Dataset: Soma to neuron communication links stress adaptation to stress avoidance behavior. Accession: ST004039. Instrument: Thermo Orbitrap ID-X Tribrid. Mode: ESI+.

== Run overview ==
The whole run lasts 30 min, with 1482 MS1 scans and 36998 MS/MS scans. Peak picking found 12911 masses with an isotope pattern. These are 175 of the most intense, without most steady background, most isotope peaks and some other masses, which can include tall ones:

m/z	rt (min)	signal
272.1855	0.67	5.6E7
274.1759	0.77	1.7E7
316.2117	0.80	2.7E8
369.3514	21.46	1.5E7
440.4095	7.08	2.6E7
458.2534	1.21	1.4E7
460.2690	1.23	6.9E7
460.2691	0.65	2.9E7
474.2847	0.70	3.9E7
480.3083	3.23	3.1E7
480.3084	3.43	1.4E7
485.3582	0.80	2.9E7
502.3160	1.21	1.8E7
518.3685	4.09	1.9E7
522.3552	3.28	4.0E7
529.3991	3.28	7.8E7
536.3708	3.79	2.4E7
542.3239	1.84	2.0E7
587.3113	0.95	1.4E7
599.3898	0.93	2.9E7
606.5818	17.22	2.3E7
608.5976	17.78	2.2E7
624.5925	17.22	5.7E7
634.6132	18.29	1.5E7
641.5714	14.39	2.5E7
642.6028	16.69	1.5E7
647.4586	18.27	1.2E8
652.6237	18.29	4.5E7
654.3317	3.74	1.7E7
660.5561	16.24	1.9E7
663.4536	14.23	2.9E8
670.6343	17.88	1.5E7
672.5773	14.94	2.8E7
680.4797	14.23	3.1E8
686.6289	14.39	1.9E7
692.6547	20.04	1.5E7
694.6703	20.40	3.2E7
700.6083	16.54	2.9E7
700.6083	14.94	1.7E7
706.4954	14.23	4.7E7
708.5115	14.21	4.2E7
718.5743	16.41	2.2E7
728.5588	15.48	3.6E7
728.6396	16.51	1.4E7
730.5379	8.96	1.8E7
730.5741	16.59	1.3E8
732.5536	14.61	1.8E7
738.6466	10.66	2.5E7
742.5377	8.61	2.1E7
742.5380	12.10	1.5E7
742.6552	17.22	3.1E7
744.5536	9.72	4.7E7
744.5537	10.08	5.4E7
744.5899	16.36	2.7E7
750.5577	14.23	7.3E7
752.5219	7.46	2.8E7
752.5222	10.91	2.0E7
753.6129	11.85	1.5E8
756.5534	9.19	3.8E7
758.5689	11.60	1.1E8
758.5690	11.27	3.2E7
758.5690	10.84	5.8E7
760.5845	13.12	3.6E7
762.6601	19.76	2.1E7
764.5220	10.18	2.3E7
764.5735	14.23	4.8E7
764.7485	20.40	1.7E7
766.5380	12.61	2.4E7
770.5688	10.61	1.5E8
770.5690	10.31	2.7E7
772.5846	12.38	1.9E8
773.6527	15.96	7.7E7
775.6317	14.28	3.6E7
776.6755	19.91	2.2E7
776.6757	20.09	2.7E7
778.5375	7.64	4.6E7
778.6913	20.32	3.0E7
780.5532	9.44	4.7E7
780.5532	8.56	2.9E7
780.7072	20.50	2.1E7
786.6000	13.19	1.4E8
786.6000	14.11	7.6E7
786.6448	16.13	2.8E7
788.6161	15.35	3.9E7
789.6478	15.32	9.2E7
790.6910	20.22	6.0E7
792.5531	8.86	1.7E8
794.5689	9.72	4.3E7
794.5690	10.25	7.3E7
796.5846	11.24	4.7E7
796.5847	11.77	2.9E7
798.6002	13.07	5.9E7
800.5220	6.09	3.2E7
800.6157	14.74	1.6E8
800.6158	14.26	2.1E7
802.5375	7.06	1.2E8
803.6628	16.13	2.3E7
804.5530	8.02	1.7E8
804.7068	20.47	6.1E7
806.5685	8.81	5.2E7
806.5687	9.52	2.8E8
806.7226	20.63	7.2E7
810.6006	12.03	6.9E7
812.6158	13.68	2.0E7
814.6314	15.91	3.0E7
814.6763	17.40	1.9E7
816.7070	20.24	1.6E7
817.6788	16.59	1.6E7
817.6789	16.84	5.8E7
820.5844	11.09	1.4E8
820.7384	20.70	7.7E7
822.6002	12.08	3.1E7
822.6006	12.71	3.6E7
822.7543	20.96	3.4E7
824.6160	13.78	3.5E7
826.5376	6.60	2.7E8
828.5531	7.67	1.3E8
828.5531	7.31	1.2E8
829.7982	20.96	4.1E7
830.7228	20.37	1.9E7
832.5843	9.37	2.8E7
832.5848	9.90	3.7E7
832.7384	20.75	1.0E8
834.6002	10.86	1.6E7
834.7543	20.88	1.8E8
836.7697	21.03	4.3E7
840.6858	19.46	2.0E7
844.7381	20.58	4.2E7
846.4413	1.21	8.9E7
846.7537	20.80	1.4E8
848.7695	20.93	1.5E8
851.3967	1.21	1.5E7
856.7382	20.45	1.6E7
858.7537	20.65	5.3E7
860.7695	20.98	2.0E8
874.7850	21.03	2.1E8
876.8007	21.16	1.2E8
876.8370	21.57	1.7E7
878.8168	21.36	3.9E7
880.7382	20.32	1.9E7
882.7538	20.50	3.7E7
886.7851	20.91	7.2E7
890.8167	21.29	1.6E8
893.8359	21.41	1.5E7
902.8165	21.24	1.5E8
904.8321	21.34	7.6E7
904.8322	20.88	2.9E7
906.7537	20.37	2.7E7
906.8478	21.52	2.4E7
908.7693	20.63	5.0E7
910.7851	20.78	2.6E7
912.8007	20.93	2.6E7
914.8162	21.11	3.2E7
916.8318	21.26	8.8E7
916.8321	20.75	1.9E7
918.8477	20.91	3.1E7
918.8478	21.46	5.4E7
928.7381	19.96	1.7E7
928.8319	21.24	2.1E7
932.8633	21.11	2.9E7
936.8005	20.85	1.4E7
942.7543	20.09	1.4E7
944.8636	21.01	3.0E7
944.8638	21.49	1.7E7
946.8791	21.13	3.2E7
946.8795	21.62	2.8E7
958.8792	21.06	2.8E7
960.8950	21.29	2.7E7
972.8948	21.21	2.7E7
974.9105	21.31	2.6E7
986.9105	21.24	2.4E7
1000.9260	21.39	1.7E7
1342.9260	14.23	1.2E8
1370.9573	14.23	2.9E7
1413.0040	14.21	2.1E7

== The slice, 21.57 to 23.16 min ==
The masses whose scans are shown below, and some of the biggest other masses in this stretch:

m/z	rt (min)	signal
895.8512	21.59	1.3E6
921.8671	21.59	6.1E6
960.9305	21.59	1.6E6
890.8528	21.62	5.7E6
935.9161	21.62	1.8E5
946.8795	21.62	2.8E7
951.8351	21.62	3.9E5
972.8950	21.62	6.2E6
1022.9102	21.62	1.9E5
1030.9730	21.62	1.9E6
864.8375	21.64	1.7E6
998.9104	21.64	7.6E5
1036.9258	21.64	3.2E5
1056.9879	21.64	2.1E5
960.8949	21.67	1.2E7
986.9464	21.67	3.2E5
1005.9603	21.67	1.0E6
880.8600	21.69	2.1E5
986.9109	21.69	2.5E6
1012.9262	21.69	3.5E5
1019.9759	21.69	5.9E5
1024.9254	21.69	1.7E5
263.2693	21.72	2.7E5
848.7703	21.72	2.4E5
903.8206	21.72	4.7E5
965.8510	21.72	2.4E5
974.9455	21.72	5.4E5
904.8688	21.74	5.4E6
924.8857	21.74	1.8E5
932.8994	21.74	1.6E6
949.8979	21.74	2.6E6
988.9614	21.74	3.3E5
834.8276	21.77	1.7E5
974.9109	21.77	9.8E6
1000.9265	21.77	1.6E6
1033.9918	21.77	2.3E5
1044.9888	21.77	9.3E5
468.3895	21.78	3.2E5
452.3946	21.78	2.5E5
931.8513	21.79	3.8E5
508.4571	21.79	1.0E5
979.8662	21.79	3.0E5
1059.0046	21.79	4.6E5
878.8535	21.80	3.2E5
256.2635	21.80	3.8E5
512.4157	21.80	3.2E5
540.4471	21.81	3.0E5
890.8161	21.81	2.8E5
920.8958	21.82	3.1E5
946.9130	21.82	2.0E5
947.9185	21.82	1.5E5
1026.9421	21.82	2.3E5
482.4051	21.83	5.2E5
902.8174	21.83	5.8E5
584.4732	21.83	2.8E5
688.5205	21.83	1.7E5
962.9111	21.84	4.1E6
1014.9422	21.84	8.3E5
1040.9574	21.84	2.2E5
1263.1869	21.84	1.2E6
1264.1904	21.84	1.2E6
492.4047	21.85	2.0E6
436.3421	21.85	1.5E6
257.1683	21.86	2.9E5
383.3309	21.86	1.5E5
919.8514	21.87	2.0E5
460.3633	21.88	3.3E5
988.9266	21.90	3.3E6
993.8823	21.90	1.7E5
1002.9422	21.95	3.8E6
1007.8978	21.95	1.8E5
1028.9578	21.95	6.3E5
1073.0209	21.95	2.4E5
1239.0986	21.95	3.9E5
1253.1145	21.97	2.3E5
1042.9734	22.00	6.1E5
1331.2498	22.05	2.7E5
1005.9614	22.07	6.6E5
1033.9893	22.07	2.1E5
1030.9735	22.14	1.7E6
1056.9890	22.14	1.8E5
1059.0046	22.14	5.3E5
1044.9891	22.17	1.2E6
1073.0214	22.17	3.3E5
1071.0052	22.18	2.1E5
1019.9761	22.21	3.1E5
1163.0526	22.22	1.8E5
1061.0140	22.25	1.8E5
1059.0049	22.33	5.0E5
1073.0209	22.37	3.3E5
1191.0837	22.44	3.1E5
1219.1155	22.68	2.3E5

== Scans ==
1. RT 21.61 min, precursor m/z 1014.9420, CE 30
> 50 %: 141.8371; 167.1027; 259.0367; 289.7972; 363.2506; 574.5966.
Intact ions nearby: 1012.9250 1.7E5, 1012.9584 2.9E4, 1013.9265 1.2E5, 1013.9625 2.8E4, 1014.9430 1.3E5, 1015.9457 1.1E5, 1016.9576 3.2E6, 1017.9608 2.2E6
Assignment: Best ion formula, uncertain: C65H124NO6+.

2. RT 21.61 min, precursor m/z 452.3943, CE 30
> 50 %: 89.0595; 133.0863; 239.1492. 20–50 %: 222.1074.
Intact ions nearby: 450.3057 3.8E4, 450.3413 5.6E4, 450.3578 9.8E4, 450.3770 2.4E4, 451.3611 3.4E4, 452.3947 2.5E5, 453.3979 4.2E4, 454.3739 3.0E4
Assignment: Likely formula C24H50O6 ([M+NH4]+, ion C24H54NO6+).
Assigned peaks:
  m/z 239.1492 C10H23O6+
Structure candidates for C24H50O6 [M+NH4]+, most likely first:
  CCCCCCCCCCCCCCOCCOCCOCCOCCOCCO: 26%
  none of these: 74%

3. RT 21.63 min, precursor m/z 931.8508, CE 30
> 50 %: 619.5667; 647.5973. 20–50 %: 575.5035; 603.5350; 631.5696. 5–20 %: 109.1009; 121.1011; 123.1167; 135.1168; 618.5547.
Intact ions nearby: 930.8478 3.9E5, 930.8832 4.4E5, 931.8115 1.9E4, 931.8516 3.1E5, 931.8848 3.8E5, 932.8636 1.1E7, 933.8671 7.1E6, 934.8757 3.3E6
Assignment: Best ion formula, uncertain: C59H112NO6+. The spectrum may be mixed.

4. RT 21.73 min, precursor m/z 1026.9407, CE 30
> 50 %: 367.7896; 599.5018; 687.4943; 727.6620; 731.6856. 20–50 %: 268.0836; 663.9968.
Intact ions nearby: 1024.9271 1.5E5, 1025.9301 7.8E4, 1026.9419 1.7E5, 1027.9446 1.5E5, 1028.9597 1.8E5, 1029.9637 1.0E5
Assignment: Best ion formula, uncertain: C66H124NO6+. A better scan would help confirm this.

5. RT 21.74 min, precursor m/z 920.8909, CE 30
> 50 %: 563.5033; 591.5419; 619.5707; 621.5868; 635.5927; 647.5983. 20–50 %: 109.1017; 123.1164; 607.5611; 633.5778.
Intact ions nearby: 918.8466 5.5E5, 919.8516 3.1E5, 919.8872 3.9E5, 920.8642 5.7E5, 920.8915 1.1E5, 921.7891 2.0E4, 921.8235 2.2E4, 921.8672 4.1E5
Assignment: Best ion formula, uncertain: C59H116NO5+. The selected precursor is its M+2 isotope peak. The spectrum may be mixed.

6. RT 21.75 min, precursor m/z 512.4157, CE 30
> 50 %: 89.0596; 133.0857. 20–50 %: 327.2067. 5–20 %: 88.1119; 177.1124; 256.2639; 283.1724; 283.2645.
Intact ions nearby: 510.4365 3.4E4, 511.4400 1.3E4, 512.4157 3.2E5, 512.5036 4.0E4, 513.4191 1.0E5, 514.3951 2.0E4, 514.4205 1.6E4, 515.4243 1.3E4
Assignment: Likely formula C26H54O8 ([M+NH4]+, ion C26H58NO8+). Likely class: Organooxygen compounds.
Assigned peaks:
  m/z 256.2639 C16H34NO+
  m/z 177.1124 C8H17O4+
  m/z 133.0857 C6H13O3+
  m/z 89.0596 C4H9O2+

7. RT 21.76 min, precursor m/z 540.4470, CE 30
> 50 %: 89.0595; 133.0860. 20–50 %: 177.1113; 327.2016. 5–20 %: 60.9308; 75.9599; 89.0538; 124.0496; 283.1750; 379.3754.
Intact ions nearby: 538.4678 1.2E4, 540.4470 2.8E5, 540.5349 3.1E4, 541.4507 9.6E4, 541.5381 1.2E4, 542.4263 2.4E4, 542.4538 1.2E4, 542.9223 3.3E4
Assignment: Tentatively CCCCCCCCCCCCCCOCCOCCOCCOCCOCCOCCOCCO or a related isomer (C28H58O8, [M+NH4]+). Likely class: Organooxygen compounds.
Assigned peaks:
  m/z 327.2016 C14H31O8+
  m/z 283.1750 C12H27O7+

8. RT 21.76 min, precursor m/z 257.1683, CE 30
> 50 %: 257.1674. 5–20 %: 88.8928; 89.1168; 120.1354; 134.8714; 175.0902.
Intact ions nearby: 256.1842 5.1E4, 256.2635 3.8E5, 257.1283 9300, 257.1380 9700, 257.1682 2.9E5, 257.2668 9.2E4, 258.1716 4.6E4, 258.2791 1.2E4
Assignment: Composition C13H25N2OS+; not identified further. A better scan would help confirm this.

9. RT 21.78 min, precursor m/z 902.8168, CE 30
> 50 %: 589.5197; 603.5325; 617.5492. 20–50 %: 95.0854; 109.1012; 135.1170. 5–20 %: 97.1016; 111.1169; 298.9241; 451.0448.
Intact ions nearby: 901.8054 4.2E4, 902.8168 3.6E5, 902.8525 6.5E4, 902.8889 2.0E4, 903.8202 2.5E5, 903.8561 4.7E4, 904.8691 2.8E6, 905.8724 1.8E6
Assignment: Level 3: TG 54:3 | C57H104O6 | [M+NH4]+.
Assigned peaks:
  m/z 617.5492 C40H73O4+
  m/z 603.5325 C39H71O4+
  m/z 589.5197 C38H69O4+
  m/z 135.1170 C10H15+
  m/z 111.1169 C8H15+
  m/z 109.1012 C8H13+
  m/z 97.1016 C7H13+
  m/z 95.0854 C7H11+

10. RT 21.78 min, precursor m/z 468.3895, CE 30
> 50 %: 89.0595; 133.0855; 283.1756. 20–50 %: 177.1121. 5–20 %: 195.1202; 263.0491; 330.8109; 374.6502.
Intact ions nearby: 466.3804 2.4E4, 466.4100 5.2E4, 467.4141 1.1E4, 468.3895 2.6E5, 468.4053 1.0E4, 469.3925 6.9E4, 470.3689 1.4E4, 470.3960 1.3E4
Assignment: Likely formula C24H50O7 ([M+NH4]+, ion C24H54NO7+). Likely class: Organooxygen compounds.
Structure candidates for C24H50O7 [M+NH4]+, most likely first:
  Hexaethylene glycol monododecyl ether, CCCCCCCCCCCCOCCOCCOCCOCCOCCOCCO: 38%
  CCCCCCCCCCC(C)OCCOCCOCCOCCOCCOCCO (in silico): 5%
  none of these: 57%

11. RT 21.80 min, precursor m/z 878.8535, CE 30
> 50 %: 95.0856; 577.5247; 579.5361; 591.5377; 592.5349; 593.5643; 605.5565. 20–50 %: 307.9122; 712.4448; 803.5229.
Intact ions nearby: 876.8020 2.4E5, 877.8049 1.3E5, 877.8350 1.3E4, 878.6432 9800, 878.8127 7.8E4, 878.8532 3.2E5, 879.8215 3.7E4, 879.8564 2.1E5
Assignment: Best ion formula, uncertain: C56H112NO5+. Much of the strong signal is not assigned to this ion.

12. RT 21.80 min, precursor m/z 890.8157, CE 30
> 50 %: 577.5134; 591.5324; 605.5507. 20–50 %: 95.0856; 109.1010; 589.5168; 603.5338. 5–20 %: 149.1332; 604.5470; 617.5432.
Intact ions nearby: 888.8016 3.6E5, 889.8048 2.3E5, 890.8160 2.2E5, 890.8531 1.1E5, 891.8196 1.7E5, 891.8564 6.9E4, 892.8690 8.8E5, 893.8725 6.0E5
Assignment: Lipid: TG 53:2 (C56H104O6, [M+NH4]+).
Assigned peaks:
  m/z 605.5507 C39H73O4+
  m/z 603.5338 C39H71O4+
  m/z 591.5324 C38H71O4+
  m/z 589.5168 C38H69O4+
  m/z 109.1010 C8H13+
  m/z 95.0856 C7H11+

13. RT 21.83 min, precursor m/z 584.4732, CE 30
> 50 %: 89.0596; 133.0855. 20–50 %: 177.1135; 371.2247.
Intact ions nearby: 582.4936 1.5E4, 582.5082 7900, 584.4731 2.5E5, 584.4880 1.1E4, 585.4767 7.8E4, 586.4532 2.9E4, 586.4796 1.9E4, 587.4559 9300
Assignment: Composition C30H66NO9+; not identified further. Likely class: Organooxygen compounds.
Assigned peaks:
  m/z 177.1135 C11H15NO+•
  m/z 133.0855 C6H13O3+
  m/z 89.0596 C4H9O2+

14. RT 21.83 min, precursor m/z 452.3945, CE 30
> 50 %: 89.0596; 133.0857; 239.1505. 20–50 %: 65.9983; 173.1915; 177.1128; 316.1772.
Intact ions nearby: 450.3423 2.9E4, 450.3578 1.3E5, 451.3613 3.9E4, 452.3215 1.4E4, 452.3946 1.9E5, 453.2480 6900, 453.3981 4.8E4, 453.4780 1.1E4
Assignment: Composition C24H54NO6+; not identified further. Likely class: Organooxygen compounds.

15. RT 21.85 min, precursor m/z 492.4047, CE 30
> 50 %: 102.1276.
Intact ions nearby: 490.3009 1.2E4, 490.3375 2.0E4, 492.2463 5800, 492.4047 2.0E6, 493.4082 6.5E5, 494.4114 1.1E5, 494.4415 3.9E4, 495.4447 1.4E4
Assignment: Best ion formula, uncertain: C30H54NO4+.
Assigned peaks:
  m/z 102.1276 C6H16N+

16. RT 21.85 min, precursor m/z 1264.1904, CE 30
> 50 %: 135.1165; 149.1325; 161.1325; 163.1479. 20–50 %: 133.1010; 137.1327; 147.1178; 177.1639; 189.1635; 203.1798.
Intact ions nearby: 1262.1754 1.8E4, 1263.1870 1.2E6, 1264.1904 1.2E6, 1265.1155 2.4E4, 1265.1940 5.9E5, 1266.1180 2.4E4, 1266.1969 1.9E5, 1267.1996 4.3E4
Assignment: Fragments with one fitting formula: 163.1479 C12H19+, 161.1325 C12H17+, 149.1325 C11H17+, 137.1327 C10H17+, 135.1165 C10H15+, 133.1010 C10H13+.

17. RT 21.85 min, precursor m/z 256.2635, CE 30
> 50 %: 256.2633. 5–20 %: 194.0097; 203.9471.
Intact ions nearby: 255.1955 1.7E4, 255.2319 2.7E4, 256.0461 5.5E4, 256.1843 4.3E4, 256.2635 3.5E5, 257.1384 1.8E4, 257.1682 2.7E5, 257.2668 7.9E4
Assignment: Best ion formula, uncertain: C16H34NO+. A better scan would help confirm this.

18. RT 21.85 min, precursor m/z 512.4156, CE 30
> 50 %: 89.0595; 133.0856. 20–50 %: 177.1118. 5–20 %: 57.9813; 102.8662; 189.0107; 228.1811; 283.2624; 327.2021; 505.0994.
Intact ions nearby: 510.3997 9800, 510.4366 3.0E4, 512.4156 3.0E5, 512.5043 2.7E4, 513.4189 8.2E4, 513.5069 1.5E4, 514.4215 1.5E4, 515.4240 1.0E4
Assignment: Likely formula C26H54O8 ([M+NH4]+, ion C26H58NO8+). Likely class: Organooxygen compounds.
Assigned peaks:
  m/z 177.1118 C8H17O4+
  m/z 133.0856 C6H13O3+
  m/z 89.0595 C4H9O2+

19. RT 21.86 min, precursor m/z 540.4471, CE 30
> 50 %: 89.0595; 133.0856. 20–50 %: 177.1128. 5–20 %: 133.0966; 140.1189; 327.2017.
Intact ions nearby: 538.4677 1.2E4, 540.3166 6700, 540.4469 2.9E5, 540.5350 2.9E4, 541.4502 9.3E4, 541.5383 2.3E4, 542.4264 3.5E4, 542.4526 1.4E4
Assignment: Tentatively CCCCCCCCCCCCCCOCCOCCOCCOCCOCCOCCOCCO or a related isomer (C28H58O8, [M+NH4]+). Likely class: Organooxygen compounds.
Assigned peaks:
  m/z 327.2017 C14H31O8+

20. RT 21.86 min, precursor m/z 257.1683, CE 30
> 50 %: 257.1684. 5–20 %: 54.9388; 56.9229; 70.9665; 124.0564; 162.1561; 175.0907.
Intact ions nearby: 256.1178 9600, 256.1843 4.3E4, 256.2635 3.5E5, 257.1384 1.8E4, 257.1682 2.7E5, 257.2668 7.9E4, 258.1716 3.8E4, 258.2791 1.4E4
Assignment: Composition C13H25N2OS+; not identified further. A better scan would help confirm this.

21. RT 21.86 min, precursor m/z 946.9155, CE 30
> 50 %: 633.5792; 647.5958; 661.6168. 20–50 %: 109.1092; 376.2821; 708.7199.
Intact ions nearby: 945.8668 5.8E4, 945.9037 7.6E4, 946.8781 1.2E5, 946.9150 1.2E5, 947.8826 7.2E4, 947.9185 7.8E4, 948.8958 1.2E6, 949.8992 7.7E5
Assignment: Best ion formula, uncertain: C61H120NO5+.
Assigned peaks:
  m/z 708.7199 C46H94NO3+
  m/z 647.5958 C42H79O4+
  m/z 633.5792 C41H77O4+

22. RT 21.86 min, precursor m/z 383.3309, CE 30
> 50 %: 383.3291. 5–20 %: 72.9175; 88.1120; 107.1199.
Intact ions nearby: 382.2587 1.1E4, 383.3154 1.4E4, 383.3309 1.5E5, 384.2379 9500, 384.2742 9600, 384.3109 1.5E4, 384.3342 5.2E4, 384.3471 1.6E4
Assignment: Best ion formula, uncertain: C27H43O+. A better scan would help confirm this.

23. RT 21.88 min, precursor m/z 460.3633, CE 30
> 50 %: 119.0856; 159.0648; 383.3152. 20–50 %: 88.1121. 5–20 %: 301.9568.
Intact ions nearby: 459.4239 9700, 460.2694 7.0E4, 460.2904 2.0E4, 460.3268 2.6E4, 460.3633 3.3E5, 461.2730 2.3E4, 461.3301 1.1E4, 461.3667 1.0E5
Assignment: Composition C25H50NO6+; not identified further. Likely class: Glycerolipids.
Assigned peaks:
  m/z 383.3152 C23H43O4+
  m/z 159.0648 C7H11O4+
  m/z 119.0856 C9H11+

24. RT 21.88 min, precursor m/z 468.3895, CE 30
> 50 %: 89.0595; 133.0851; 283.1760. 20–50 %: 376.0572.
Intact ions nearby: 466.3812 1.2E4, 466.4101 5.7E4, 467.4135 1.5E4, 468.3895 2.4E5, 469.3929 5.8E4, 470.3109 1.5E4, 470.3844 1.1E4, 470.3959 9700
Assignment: Likely formula C24H50O7 ([M+NH4]+, ion C24H54NO7+). Likely class: Organooxygen compounds.
Structure candidates for C24H50O7 [M+NH4]+, most likely first:
  Hexaethylene glycol monododecyl ether, CCCCCCCCCCCCOCCOCCOCCOCCOCCOCCO: 26%
  none of these: 74%

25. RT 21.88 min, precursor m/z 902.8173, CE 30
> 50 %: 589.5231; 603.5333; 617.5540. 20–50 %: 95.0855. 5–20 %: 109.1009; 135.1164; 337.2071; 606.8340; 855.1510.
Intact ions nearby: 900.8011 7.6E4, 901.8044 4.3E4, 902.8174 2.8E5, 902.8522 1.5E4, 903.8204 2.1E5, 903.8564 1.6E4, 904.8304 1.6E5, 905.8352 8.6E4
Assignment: triacylglycerol; TG 54:3; C57H104O6; [M+NH4]+.
Assigned peaks:
  m/z 603.5333 C39H71O4+
  m/z 135.1164 C10H15+
  m/z 109.1009 C8H13+
  m/z 95.0855 C7H11+

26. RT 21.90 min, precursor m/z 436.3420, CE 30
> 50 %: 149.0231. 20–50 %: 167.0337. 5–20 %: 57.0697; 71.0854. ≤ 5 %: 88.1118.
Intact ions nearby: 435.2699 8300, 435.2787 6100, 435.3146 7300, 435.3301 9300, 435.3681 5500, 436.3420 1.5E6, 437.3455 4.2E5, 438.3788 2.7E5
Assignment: Likely formula C26H42O4 ([M+NH4]+, ion C26H46NO4+). Likely class: Benzene and substituted derivatives.
Assigned peaks:
  m/z 167.0337 C8H7O4+
  m/z 149.0231 C8H5O3+
  m/z 71.0854 C5H11+
  m/z 57.0697 C4H9+

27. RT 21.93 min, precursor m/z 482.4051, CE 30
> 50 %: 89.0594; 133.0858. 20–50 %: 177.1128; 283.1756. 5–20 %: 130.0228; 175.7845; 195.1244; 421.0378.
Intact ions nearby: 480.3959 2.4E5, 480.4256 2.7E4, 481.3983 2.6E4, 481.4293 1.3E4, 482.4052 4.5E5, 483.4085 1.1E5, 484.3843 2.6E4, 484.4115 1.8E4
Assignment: Likely formula C25H52O7 ([M+NH4]+, ion C25H56NO7+). Likely class: Organooxygen compounds.
Assigned peaks:
  m/z 195.1244 C11H17NO2+•
Structure candidates for C25H52O7 [M+NH4]+, most likely first:
  CCCCCCCCCCCCCOCCOCCOCCOCCOCCOCCO: 28%
  CCCCCCCCCCCC(C)OCCOCCOCCOCCOCCOCCO (in silico): 6%
  none of these: 66%

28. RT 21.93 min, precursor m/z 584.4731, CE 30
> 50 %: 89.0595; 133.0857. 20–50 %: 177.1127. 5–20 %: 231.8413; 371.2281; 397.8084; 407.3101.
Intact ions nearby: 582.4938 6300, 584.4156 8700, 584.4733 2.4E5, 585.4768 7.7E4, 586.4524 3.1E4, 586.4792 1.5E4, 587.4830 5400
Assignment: Tentatively CCCCCCCCCCCCCCOCCOCCOCCOCCOCCOCCOCCOCCO or a related isomer (C30H62O9, [M+NH4]+). Likely class: Organooxygen compounds.
Assigned peaks:
  m/z 177.1127 C8H17O4+
  m/z 133.0857 C6H13O3+
  m/z 89.0595 C4H9O2+

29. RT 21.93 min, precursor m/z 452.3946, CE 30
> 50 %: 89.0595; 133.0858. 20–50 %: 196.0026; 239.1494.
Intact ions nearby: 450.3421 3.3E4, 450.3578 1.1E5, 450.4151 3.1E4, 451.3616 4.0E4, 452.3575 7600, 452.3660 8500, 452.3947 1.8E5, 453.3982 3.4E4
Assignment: Tentatively CCCCCCCCCCCCCCOCCOCCOCCOCCOCCO or a related isomer (C24H50O6, [M+NH4]+). Likely class: Organooxygen compounds.
Assigned peaks:
  m/z 239.1494 C10H23O6+

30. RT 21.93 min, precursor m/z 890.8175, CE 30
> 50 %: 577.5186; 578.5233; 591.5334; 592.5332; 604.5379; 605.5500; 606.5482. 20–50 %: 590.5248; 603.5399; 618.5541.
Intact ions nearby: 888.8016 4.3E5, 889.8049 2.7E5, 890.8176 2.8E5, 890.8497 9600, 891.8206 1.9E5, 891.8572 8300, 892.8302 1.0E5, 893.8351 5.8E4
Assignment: Composition C56H108NO6+; not identified further.

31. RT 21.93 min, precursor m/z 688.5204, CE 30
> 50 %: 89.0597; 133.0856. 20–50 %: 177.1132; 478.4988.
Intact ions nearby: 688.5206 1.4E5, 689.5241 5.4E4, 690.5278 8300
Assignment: Tentatively CCCCCCCCCCCCOCCOCCOCCOCCOCCOCCOCCOCCOCCOCCOCCO or a related isomer (C34H70O12, [M+NH4]+). Likely class: Organooxygen compounds.
Assigned peaks:
  m/z 133.0856 C6H13O3+
  m/z 89.0597 C4H9O2+

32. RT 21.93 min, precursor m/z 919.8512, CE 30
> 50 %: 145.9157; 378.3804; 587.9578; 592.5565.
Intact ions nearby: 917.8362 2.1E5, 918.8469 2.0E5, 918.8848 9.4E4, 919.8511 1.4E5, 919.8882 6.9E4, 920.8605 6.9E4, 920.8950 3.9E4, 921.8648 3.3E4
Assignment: Best ion formula, uncertain: C58H112NO6+. The selected precursor is its M+1 isotope peak.

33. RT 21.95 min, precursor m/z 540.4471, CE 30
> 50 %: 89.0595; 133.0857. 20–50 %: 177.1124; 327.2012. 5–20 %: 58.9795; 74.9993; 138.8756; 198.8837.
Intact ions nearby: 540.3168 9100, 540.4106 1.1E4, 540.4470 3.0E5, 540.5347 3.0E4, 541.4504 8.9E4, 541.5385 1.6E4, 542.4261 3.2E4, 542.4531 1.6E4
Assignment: Tentatively CCCCCCCCCCCCCCOCCOCCOCCOCCOCCOCCOCCO or a related isomer (C28H58O8, [M+NH4]+).
Assigned peaks:
  m/z 327.2012 C14H31O8+

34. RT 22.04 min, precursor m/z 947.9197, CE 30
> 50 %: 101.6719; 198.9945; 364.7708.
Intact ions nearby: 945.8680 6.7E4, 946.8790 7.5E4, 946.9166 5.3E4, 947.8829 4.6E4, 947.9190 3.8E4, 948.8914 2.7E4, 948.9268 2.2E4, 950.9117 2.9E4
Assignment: Best ion formula, uncertain: C61H120NO5+. The selected precursor is its M+1 isotope peak. The spectrum may be mixed.

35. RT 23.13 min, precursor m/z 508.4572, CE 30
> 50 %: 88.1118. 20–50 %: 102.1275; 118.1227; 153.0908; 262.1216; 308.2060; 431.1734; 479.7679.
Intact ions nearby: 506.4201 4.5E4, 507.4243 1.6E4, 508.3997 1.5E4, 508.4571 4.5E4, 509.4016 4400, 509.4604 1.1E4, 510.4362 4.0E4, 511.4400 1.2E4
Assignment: Fragments with one fitting formula: 153.0908 C9H13O2+, 118.1227 C6H16NO+, 102.1275 C6H16N+, 88.1118 C5H14N+.

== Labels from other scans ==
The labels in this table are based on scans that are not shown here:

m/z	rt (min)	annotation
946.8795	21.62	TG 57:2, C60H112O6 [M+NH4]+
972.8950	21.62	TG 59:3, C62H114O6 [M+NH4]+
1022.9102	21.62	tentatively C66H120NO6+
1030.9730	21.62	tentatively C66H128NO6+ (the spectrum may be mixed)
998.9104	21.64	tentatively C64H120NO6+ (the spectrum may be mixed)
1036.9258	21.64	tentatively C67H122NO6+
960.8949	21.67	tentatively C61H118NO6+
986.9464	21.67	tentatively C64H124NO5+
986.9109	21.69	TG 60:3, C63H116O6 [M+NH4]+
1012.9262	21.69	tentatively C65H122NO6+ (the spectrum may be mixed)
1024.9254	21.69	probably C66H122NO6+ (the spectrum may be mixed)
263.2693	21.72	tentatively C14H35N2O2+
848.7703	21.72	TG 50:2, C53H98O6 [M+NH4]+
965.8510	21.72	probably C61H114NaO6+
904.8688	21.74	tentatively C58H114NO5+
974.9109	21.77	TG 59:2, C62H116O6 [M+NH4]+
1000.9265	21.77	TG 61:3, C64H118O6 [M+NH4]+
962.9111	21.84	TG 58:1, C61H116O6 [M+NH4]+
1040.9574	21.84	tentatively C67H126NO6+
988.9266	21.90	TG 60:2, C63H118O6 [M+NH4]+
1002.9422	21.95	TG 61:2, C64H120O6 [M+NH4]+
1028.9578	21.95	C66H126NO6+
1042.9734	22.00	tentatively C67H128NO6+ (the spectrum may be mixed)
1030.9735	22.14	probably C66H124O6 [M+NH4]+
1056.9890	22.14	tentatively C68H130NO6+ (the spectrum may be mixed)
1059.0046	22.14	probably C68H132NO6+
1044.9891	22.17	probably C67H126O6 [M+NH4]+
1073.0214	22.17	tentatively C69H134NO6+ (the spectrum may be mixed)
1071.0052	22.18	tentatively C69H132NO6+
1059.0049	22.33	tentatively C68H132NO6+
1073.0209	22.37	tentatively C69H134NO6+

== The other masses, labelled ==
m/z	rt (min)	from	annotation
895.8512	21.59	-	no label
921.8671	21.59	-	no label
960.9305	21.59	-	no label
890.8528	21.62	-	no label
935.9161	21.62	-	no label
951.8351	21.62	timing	probably [M+Na]+ of the molecule that gives 946.8795 (TG 57:2)
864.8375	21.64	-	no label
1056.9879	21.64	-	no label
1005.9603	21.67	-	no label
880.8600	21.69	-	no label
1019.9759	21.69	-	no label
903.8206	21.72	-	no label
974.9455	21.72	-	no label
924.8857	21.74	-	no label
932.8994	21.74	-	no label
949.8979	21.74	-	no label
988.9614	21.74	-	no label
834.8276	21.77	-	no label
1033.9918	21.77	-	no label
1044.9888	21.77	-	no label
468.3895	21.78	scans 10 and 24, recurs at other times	probably C24H50O7 [M+NH4]+ (perhaps background, or a peak's tail)
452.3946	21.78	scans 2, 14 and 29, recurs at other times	tentatively CCCCCCCCCCCCCCOCCOCCOCCOCCOCCO or an isomer, C24H50O6 [M+NH4]+, usually a lab contaminant (perhaps background, or a peak's tail)
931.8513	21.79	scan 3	perhaps an isotope peak of C59H112NO6+
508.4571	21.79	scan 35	no label
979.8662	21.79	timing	probably [M+Na]+ of the molecule that gives 974.9109 (TG 59:2)
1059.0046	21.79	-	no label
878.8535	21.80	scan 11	tentatively C56H112NO5+ (the spectrum may be mixed)
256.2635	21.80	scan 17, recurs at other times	tentatively C16H34NO+ (perhaps background, or a peak's tail)
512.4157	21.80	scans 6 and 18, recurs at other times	probably C26H54O8 [M+NH4]+ (perhaps background, or a peak's tail)
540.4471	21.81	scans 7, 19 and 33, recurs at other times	tentatively CCCCCCCCCCCCCCOCCOCCOCCOCCOCCOCCOCCO or an isomer, C28H58O8 [M+NH4]+, usually a lab contaminant (perhaps background, or a peak's tail)
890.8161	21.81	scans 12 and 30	TG 53:2, C56H104O6 [M+NH4]+
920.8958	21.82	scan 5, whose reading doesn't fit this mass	no label
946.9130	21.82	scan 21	tentatively C61H120NO5+
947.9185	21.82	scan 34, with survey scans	probably an isotope peak of 946.9130
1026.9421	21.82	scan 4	tentatively C66H124NO6+
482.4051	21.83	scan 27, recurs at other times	probably C25H52O7 [M+NH4]+ (perhaps background, or a peak's tail)
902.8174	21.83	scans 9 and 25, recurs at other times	TG 54:3, C57H104O6 [M+NH4]+ (perhaps background, or a peak's tail)
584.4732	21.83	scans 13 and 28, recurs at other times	tentatively CCCCCCCCCCCCCCOCCOCCOCCOCCOCCOCCOCCOCCO or an isomer, C30H62O9 [M+NH4]+, usually a lab contaminant (perhaps background, or a peak's tail)
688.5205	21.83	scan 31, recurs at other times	tentatively CCCCCCCCCCCCOCCOCCOCCOCCOCCOCCOCCOCCOCCOCCOCCO or an isomer, C34H70O12 [M+NH4]+, usually a lab contaminant (perhaps background, or a peak's tail)
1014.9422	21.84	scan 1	tentatively C65H124NO6+
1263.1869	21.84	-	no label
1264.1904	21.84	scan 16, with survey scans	probably an isotope peak of 1263.1869
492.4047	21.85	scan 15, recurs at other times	tentatively C30H54NO4+ (perhaps background, or a peak's tail)
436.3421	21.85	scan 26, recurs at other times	probably C26H42O4 [M+NH4]+ (perhaps background, or a peak's tail)
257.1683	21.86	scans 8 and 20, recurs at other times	probably C13H25N2OS+ (perhaps background, or a peak's tail)
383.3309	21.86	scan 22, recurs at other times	tentatively C27H43O+ (perhaps background, or a peak's tail)
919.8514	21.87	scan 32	perhaps an isotope peak of C58H112NO6+
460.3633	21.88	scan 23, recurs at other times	C25H50NO6+ (perhaps background, or a peak's tail)
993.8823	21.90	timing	probably [M+Na]+ of the molecule that gives 988.9266 (TG 60:2)
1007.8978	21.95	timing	probably [M+Na]+ of the molecule that gives 1002.9422 (TG 61:2)
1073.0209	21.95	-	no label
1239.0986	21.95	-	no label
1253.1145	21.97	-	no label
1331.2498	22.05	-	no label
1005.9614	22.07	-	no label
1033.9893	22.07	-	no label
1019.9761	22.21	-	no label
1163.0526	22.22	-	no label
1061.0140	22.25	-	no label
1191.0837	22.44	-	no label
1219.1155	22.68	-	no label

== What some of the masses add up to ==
- At 21.62 min, 2 masses probably come from one molecule, TG 57:2 (C60H112O6): 946.8795 [M+NH4]+ and 951.8351 [M+Na]+.
- At 21.77 min, 2 masses probably come from one molecule, TG 59:2 (C62H116O6): 974.9109 [M+NH4]+ and 979.8662 [M+Na]+.
- At 21.90 min, 2 masses probably come from one molecule, TG 60:2 (C63H118O6): 988.9266 [M+NH4]+ and 993.8823 [M+Na]+.
- At 21.95 min, 2 masses probably come from one molecule, TG 61:2 (C64H120O6): 1002.9422 [M+NH4]+ and 1007.8978 [M+Na]+.